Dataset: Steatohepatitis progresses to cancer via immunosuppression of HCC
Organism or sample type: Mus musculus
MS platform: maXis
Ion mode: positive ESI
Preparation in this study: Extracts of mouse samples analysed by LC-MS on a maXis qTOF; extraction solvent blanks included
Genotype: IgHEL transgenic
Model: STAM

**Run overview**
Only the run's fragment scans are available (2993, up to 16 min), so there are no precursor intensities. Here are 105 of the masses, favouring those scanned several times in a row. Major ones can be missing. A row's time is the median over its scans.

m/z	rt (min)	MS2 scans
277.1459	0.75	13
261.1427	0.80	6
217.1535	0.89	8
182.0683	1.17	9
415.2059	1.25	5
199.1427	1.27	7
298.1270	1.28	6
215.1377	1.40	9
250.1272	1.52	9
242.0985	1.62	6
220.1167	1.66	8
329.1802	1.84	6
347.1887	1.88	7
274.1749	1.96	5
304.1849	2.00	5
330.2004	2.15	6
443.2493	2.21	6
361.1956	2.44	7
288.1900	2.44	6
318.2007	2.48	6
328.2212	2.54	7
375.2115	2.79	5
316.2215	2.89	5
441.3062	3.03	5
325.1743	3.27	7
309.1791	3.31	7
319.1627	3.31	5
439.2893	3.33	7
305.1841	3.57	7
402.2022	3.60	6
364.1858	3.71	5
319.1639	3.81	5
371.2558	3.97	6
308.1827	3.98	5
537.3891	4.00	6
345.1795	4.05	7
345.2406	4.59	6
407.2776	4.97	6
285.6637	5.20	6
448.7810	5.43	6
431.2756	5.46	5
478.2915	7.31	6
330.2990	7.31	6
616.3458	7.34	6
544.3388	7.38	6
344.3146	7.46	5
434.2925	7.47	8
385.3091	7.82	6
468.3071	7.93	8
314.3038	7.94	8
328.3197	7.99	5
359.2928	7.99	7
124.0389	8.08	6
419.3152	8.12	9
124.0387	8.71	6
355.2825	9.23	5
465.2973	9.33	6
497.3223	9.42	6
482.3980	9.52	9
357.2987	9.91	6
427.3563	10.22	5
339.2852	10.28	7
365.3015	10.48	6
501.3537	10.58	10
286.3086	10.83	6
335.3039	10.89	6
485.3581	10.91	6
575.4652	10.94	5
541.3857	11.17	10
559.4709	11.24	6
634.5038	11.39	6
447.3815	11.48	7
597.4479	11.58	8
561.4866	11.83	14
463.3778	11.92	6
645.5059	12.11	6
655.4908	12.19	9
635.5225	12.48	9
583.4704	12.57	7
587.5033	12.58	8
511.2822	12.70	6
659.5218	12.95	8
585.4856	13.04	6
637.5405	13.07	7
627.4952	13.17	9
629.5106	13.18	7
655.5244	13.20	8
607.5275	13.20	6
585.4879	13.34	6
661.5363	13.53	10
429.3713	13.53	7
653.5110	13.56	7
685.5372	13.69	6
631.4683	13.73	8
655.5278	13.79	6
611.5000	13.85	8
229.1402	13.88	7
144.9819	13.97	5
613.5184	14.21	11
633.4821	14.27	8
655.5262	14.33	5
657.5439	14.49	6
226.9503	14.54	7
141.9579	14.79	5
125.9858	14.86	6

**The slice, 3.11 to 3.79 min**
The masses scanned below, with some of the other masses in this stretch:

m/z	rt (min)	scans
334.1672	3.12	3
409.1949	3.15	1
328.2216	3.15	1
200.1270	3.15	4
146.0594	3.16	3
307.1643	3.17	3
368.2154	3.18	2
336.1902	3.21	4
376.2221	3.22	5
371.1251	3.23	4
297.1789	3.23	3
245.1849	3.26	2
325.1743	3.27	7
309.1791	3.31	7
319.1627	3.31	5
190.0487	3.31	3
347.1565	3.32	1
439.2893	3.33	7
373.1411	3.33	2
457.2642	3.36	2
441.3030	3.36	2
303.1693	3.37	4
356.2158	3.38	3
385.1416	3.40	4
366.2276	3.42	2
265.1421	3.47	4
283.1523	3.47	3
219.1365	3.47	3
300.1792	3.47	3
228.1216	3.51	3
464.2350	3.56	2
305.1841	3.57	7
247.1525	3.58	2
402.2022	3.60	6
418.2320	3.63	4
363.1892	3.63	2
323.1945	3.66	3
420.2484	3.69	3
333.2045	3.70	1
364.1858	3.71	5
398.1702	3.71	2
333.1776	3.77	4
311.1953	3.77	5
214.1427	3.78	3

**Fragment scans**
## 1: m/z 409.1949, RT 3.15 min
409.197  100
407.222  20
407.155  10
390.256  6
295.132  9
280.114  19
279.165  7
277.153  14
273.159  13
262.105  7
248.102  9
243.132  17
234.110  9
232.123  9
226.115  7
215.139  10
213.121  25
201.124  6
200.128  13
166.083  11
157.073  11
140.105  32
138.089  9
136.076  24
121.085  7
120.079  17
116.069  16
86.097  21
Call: Neutral losses: C5H8O4 to 277.153. By mass alone: 136.076 C8H10NO+, 116.069 C5H10NO2+, 86.097 C5H12N+. Often a marker: 136.076 (tyrosine immonium), 86.097 (leucine or isoleucine immonium); isomers are possible. Ranked ion formulas (unconfirmed): C20H29N2O7+ 0.08.

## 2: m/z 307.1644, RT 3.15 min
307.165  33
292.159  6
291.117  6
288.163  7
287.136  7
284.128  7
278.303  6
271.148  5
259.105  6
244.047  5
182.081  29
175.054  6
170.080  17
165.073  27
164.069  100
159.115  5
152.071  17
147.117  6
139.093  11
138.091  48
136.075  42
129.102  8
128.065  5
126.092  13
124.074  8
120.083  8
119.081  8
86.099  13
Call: Composition C16H23N2O4+; not identified further.
Assigned peaks: 119.081 = C4H11N2O2+; 124.074 = C7H10NO+; 126.092 = C7H12NO+; 129.102 = C6H13N2O+; 136.075 = C8H10NO+; 138.091 = C8H12NO+; 147.117 = C11H15+; 152.071 = C8H10NO2+; 159.115 = C12H15+; 164.069 = C9H10NO2+; 170.080 = C8H12NO3+; 182.081 = C9H12NO3+; 259.105 = C14H15N2O3+; 307.165 = C16H23N2O4+ (precursor)

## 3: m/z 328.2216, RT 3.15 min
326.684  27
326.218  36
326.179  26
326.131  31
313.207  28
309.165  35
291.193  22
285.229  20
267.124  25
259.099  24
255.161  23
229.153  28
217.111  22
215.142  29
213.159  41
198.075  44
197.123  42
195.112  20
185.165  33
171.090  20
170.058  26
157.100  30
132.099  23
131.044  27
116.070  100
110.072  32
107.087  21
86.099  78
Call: By mass alone: 116.070 C5H10NO2+.

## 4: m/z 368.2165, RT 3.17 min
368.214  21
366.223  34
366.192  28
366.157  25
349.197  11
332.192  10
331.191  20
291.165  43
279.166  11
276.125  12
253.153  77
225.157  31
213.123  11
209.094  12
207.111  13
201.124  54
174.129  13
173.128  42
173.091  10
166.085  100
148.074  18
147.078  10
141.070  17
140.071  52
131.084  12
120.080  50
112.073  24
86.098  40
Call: Ion C18H30N3O5+, likely [M+H]+ of C18H29N3O5; structure open. Likely class: Polypeptides.
Chance of each structure for C18H29N3O5 [M+H]+: CCC(C)C(NC(=O)C1CCCN1C(C)=O)C(=O)N1CCCC1C(=O)O (in silico) 9%; CC(=O)N1CCCC1C(=O)NC(CC(C)C)C(=O)N1CCCC1C(=O)O (in silico) 5%; none of these 86%
Assigned peaks: 120.080 = C8H10N+; 131.084 = C10H11+; 140.071 = C7H10NO2+; 141.070 = C11H9+; 148.074 = C9H10NO+; 166.085 = C9H12NO2+; 173.091 = C7H13N2O3+; 173.128 = C8H17N2O2+; 201.124 = C9H17N2O3+; 207.111 = C11H15N2O2+; 209.094 = C15H13O+; 213.123 = C10H17N2O3+; 225.157 = C12H21N2O2+; 253.153 = C13H21N2O3+; 368.214 = C18H30N3O5+ (precursor)

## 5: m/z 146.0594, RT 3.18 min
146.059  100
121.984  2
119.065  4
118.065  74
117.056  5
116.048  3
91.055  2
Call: Composition C9H8NO+; not identified further.
Assigned peaks: 118.065 = C8H8N+ (CO lost); 146.059 = C9H8NO+ (precursor)

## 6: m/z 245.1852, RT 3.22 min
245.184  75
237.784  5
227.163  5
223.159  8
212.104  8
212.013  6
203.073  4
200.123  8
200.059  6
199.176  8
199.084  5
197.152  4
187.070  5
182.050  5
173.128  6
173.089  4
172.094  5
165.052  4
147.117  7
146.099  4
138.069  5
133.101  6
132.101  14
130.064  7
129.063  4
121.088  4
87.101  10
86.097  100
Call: Ion C12H25N2O3+, likely [M+H]+ of C12H24N2O3; structure open.
Chance of each structure for C12H24N2O3 [M+H]+: Leucylleucine, CC(C)CC(N)C(=O)NC(CC(C)C)C(=O)O 18%; H-Leu-Ile-OH, CCC(C)C(NC(=O)C(N)CC(C)C)C(=O)O 13%; H-Ile-Leu-OH, CCC(C)C(N)C(=O)NC(CC(C)C)C(=O)O 3%; none of these 66%
Assigned peaks: 86.097 = C5H12N+; 130.064 = C9H8N+; 132.101 = C6H14NO2+; 133.101 = C10H13+; 147.117 = C11H15+; 173.128 = C8H17N2O2+ (C4H8O lost); 245.184 = C12H25N2O3+ (precursor)

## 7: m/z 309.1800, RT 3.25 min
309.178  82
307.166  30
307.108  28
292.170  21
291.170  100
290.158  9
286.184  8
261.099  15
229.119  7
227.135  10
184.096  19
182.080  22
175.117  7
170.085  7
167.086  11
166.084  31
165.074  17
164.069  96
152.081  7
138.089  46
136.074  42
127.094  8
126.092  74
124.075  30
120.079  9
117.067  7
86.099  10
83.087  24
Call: Composition C16H25N2O4+; not identified further.
Assigned peaks: 124.075 = C7H10NO+; 126.092 = C7H12NO+; 136.074 = C8H10NO+; 138.089 = C8H12NO+; 164.069 = C9H10NO2+; 166.084 = C9H12NO2+; 182.080 = C9H12NO3+; 184.096 = C9H14NO3+; 229.119 = C10H17N2O4+ (C6H8 lost); 291.170 = C16H23N2O3+ (H2O lost); 309.178 = C16H25N2O4+ (precursor)

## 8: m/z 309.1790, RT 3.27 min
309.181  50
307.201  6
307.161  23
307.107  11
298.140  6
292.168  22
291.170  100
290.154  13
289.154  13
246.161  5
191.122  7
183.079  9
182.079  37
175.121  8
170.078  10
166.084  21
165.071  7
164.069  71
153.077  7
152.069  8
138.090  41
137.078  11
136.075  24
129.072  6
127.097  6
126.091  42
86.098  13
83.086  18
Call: Composition C16H25N2O4+; not identified further.
Assigned peaks: 83.086 = C6H11+; 126.091 = C7H12NO+; 136.075 = C8H10NO+; 138.090 = C8H12NO+; 152.069 = C8H10NO2+; 164.069 = C9H10NO2+; 182.079 = C9H12NO3+; 183.079 = C13H11O+; 291.170 = C16H23N2O3+ (H2O lost); 309.181 = C16H25N2O4+ (precursor)

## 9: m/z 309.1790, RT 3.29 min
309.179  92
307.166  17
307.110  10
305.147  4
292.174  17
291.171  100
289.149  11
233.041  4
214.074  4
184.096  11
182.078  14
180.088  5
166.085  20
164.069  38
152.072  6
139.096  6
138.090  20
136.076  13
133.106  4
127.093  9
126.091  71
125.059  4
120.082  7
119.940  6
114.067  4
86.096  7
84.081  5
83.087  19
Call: Composition C16H25N2O4+; not identified further.
Assigned peaks: 84.081 = C5H10N+; 86.096 = C5H12N+; 125.059 = C7H9O2+; 126.091 = C7H12NO+; 136.076 = C8H10NO+; 138.090 = C8H12NO+; 164.069 = C9H10NO2+; 166.085 = C9H12NO2+; 184.096 = C9H14NO3+; 291.171 = C16H23N2O3+ (H2O lost); 309.179 = C16H25N2O4+ (precursor)

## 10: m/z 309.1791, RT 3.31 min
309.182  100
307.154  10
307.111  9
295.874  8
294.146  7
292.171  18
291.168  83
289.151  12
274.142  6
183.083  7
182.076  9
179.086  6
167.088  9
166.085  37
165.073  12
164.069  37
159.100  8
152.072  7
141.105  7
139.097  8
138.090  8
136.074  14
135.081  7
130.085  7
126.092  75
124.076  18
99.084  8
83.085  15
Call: Composition C16H25N2O4+; not identified further.
Assigned peaks: 83.085 = C6H11+; 124.076 = C7H10NO+; 126.092 = C7H12NO+; 130.085 = C6H12NO2+; 136.074 = C8H10NO+; 138.090 = C8H12NO+; 159.100 = C8H15O3+; 164.069 = C9H10NO2+; 166.085 = C9H12NO2+; 179.086 = C14H11+; 274.142 = C16H20NO3+ (H2O + NH3 lost); 291.168 = C16H23N2O3+ (H2O lost); 309.182 = C16H25N2O4+ (precursor)

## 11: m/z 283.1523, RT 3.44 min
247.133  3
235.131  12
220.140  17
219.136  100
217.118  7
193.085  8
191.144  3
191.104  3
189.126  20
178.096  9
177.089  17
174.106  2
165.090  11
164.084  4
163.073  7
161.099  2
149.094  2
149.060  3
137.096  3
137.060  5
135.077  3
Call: Ion C15H23O5+, likely [M+H]+ of C15H22O5; structure open.
Assigned peaks: 137.060 = C8H9O2+; 165.090 = C10H13O2+; 177.089 = C11H13O2+; 189.126 = C13H17O+ (C2H6O4 lost); 193.085 = C11H13O3+ (C4H10O2 lost); 219.136 = C14H19O2+ (CH2O2 + H2O lost); 235.131 = C14H19O3+ (CH4O2 lost)

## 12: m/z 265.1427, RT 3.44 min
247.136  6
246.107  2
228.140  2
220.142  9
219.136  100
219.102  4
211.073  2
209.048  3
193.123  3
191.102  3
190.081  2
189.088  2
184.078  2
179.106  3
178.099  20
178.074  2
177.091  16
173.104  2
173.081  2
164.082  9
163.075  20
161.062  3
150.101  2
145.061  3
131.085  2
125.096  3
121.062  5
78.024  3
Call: Appears at about the same time as scan 11, and together they fit one molecule, C15H22O5, as [M+H]+ there and [M+H-H2O]+ here. So this ion is probably C15H21O4+.
Assigned peaks: 163.075 = C10H11O2+; 177.091 = C11H13O2+ (C4H8O2 lost); 219.102 = C13H15O3+ (C2H6O lost); 219.136 = C14H19O2+ (CH2O2 lost)

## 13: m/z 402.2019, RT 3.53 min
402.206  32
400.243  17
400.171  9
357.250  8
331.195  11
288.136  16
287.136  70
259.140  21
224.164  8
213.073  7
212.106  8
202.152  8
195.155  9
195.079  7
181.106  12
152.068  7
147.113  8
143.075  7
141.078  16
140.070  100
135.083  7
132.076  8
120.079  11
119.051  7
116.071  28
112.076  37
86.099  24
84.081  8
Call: Ion C21H28N3O5+, likely [M+H]+ of C21H27N3O5; structure open. Likely class: Polypeptides.
Chance of each structure for C21H27N3O5 [M+H]+: CC(=O)N1CCCC1C(=O)NC(Cc1ccccc1)C(=O)N1CCCC1C(=O)O (in silico) 23%; none of these 77%
Assigned peaks: 84.081 = C5H10N+; 112.076 = C6H10NO+; 116.071 = C5H10NO2+; 120.079 = C8H10N+; 132.076 = C4H10N3O2+; 140.070 = C7H10NO2+; 147.113 = C6H15N2O2+; 181.106 = C7H17O5+; 195.079 = C14H11O+; 212.106 = C14H14NO+; 224.164 = C13H22NO2+; 287.136 = C16H19N2O3+; 288.136 = C20H18NO+

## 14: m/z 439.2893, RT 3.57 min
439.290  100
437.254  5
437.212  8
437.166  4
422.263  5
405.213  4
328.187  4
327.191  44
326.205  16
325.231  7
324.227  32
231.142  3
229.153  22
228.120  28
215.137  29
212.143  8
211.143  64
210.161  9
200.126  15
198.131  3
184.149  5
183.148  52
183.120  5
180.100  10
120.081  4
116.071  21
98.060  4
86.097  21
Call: Ion C22H39N4O5+, likely [M+H]+ of C22H38N4O5; structure open.
Chance of each structure for C22H38N4O5 [M+H]+: CCC(C)C(N)C(=O)N1CCCC1C(=O)NC(CC(C)C)C(=O)N1CCCC1C(=O)O (in silico) 5%; CC(C)CC(N)C(=O)N1CCCC1C(=O)NC(CC(C)C)C(=O)N1CCCC1C(=O)O (in silico) 4%; CCC(C)C(NC(=O)C1CCCN1C(=O)C(N)CC(C)C)C(=O)N1CCCC1C(=O)O (in silico) 3%; none of these 88%
Assigned peaks: 86.097 = C5H12N+; 98.060 = C5H8NO+; 116.071 = C5H10NO2+; 120.081 = C8H10N+; 180.100 = C10H14NO2+; 183.148 = C10H19N2O+; 200.126 = C10H18NO3+; 211.143 = C11H19N2O2+; 212.143 = C15H18N+; 215.137 = C10H19N2O3+; 229.153 = C11H21N2O3+; 231.142 = C9H19N4O3+; 324.227 = C17H30N3O3+; 326.205 = C16H28N3O4+; 422.263 = C22H36N3O5+ (NH3 lost); 439.290 = C22H39N4O5+ (precursor)

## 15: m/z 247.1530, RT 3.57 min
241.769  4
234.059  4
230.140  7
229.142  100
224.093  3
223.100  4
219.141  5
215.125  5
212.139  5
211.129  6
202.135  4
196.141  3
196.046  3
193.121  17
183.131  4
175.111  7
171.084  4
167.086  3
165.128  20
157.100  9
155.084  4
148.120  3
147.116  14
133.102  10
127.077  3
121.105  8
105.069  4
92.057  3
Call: Ion C12H23O5+, likely [M+H]+ of C12H22O5; structure open.
Assigned peaks: 105.069 = C8H9+; 147.116 = C11H15+; 157.100 = C12H13+; 165.128 = C11H17O+; 175.111 = C12H15O+; 193.121 = C12H17O2+ (3 H2O lost); 215.125 = C11H19O4+ (CH4O lost); 229.142 = C12H21O4+ (H2O lost)

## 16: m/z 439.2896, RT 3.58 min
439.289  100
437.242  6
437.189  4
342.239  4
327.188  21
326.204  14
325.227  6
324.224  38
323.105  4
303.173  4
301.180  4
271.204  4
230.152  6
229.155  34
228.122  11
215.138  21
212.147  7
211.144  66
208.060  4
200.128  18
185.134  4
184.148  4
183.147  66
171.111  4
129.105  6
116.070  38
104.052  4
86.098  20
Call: Ion C22H39N4O5+, likely [M+H]+ of C22H38N4O5; structure open. Likely class: Polypeptides.
Chance of each structure for C22H38N4O5 [M+H]+: CCC(C)C(N)C(=O)N1CCCC1C(=O)NC(CC(C)C)C(=O)N1CCCC1C(=O)O (in silico) 5%; CC(C)CC(N)C(=O)N1CCCC1C(=O)NC(CC(C)C)C(=O)N1CCCC1C(=O)O (in silico) 4%; CCC(C)C(NC(=O)C1CCCN1C(=O)C(N)CC(C)C)C(=O)N1CCCC1C(=O)O (in silico) 3%; none of these 88%
Assigned peaks: 116.070 = C5H10NO2+; 200.128 = C10H18NO3+; 208.060 = C10H10NO4+; 211.144 = C11H19N2O2+; 215.138 = C10H19N2O3+; 228.122 = C11H18NO4+; 229.155 = C11H21N2O3+; 271.204 = C19H27O+; 301.180 = C19H25O3+; 324.224 = C17H30N3O3+; 326.204 = C16H28N3O4+; 327.188 = C16H27N2O5+; 342.239 = C17H32N3O4+ (C5H7NO lost); 439.289 = C22H39N4O5+ (precursor)

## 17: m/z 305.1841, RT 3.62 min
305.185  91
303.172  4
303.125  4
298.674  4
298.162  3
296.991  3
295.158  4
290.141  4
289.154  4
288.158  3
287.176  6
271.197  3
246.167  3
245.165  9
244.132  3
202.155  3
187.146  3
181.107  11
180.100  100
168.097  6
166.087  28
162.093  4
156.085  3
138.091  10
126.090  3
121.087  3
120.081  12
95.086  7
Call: Composition C17H25N2O3+; not identified further.
Assigned peaks: 95.086 = C7H11+; 120.081 = C8H10N+; 138.091 = C8H12NO+; 166.087 = C9H12NO2+; 180.100 = C10H14NO2+; 245.165 = C15H21N2O+ (C2H4O2 lost); 287.176 = C17H23N2O2+ (H2O lost); 289.154 = C16H21N2O3+ (CH4 lost); 305.185 = C17H25N2O3+ (precursor)

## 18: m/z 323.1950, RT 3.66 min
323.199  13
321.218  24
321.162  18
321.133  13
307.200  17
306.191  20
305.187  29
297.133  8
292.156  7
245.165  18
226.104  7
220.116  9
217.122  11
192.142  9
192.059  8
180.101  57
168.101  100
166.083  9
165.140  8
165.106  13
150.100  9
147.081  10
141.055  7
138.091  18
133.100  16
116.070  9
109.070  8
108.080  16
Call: Tentative composition C17H27N2O4+.
Assigned peaks: 108.080 = C7H10N+; 116.070 = C5H10NO2+; 133.100 = C10H13+; 138.091 = C8H12NO+; 141.055 = C7H9O3+; 147.081 = C10H11O+; 168.101 = C9H14NO2+; 180.101 = C10H14NO2+; 217.122 = C14H17O2+; 245.165 = C15H21N2O+ (C2H6O3 lost); 305.187 = C17H25N2O3+ (H2O lost); 323.199 = C17H27N2O4+ (precursor)

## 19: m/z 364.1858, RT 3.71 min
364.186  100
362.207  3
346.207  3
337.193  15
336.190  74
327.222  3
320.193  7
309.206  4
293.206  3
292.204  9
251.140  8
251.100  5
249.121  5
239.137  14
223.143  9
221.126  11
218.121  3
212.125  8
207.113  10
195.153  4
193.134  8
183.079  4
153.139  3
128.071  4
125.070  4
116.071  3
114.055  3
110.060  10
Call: Composition C18H26N3O5+; not identified further.
Assigned peaks: 110.060 = C6H8NO+; 114.055 = C5H8NO2+; 116.071 = C5H10NO2+; 125.070 = C6H9N2O+; 128.071 = C6H10NO2+; 153.139 = C9H17N2+; 183.079 = C13H11O+; 193.134 = C11H17N2O+; 207.113 = C11H15N2O2+; 223.143 = C12H19N2O2+; 239.137 = C12H19N2O3+; 249.121 = C13H17N2O3+; 251.100 = C12H15N2O4+; 251.140 = C13H19N2O3+; 320.193 = C17H26N3O3+ (CO2 lost); 336.190 = C17H26N3O4+ (CO lost); 364.186 = C18H26N3O5+ (precursor)

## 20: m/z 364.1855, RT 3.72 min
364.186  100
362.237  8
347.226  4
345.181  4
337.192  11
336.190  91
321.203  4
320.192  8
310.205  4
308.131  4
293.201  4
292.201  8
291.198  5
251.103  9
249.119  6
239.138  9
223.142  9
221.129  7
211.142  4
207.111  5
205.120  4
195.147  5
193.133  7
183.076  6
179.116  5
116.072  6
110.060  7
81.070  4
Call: Composition C18H26N3O5+; not identified further.
Assigned peaks: 81.070 = C6H9+; 110.060 = C6H8NO+; 179.116 = C10H15N2O+; 183.076 = C8H11N2O3+; 193.133 = C11H17N2O+; 195.147 = C11H19N2O+; 205.120 = C13H17O2+; 207.111 = C11H15N2O2+; 211.142 = C11H19N2O2+; 221.129 = C12H17N2O2+; 223.142 = C12H19N2O2+; 239.138 = C12H19N2O3+; 251.103 = C12H15N2O4+; 292.201 = C16H26N3O2+ (C2O3 lost); 336.190 = C17H26N3O4+ (CO lost); 364.186 = C18H26N3O5+ (precursor)

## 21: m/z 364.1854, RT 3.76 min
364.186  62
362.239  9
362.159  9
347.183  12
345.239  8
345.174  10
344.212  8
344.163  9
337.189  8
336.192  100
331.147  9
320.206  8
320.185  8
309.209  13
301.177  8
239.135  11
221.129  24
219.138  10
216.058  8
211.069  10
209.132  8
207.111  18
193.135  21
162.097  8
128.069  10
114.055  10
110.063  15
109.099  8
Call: Composition C18H26N3O5+; not identified further. This scan alone may not settle the call.
Assigned peaks: 109.099 = C8H13+; 114.055 = C5H8NO2+; 128.069 = C6H10NO2+; 207.111 = C11H15N2O2+; 209.132 = C16H17+; 211.069 = C9H11N2O4+; 219.138 = C14H19O2+; 221.129 = C12H17N2O2+; 336.192 = C17H26N3O4+ (CO lost); 364.186 = C18H26N3O5+ (precursor)

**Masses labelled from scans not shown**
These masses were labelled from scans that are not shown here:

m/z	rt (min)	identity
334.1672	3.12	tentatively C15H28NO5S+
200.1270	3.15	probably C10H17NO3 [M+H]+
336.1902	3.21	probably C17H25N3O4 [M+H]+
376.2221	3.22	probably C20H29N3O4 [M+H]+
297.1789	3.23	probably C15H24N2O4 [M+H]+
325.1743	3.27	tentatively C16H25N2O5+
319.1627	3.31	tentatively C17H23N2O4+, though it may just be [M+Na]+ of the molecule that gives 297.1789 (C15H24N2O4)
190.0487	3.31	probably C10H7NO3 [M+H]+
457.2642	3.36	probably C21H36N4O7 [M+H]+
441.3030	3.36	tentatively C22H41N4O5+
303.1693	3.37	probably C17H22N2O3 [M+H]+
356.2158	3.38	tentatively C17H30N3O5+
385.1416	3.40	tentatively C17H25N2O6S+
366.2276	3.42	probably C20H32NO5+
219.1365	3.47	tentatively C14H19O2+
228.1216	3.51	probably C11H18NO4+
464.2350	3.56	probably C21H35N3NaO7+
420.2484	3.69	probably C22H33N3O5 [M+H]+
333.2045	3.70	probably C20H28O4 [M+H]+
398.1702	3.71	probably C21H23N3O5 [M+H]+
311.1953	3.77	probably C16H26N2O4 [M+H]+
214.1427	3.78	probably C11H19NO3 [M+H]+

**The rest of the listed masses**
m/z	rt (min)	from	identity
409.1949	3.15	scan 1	unknown
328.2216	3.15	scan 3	unknown
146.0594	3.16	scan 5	C9H8NO+
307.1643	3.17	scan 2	C16H23N2O4+
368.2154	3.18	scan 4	probably C18H29N3O5 [M+H]+
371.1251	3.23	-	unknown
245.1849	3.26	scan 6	probably C12H24N2O3 [M+H]+
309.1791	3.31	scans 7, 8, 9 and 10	C16H25N2O4+
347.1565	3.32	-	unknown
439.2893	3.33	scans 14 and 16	probably C22H38N4O5 [M+H]+
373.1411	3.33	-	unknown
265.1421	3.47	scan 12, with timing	probably [M+H-H2O]+ of the molecule that gives 283.1523 (C15H22O5)
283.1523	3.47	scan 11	probably C15H22O5 [M+H]+
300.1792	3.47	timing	probably [M+NH4]+ of the molecule that gives 283.1523 (C15H22O5)
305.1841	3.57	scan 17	C17H25N2O3+
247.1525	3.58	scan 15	probably C12H22O5 [M+H]+
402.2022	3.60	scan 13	probably C21H27N3O5 [M+H]+
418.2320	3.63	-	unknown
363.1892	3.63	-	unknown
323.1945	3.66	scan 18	tentatively C17H27N2O4+
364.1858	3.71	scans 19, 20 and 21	C18H26N3O5+
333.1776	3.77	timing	probably [M+Na]+ of the molecule that gives 311.1953 (C16H26N2O4)

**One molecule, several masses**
- At 3.47 min, 3 masses probably come from one molecule, C15H22O5: 283.1523 [M+H]+, 300.1792 [M+NH4]+ and 265.1421 [M+H-H2O]+.
- At 3.77 min, 2 masses probably come from one molecule, C16H26N2O4: 311.1953 [M+H]+ and 333.1776 [M+Na]+.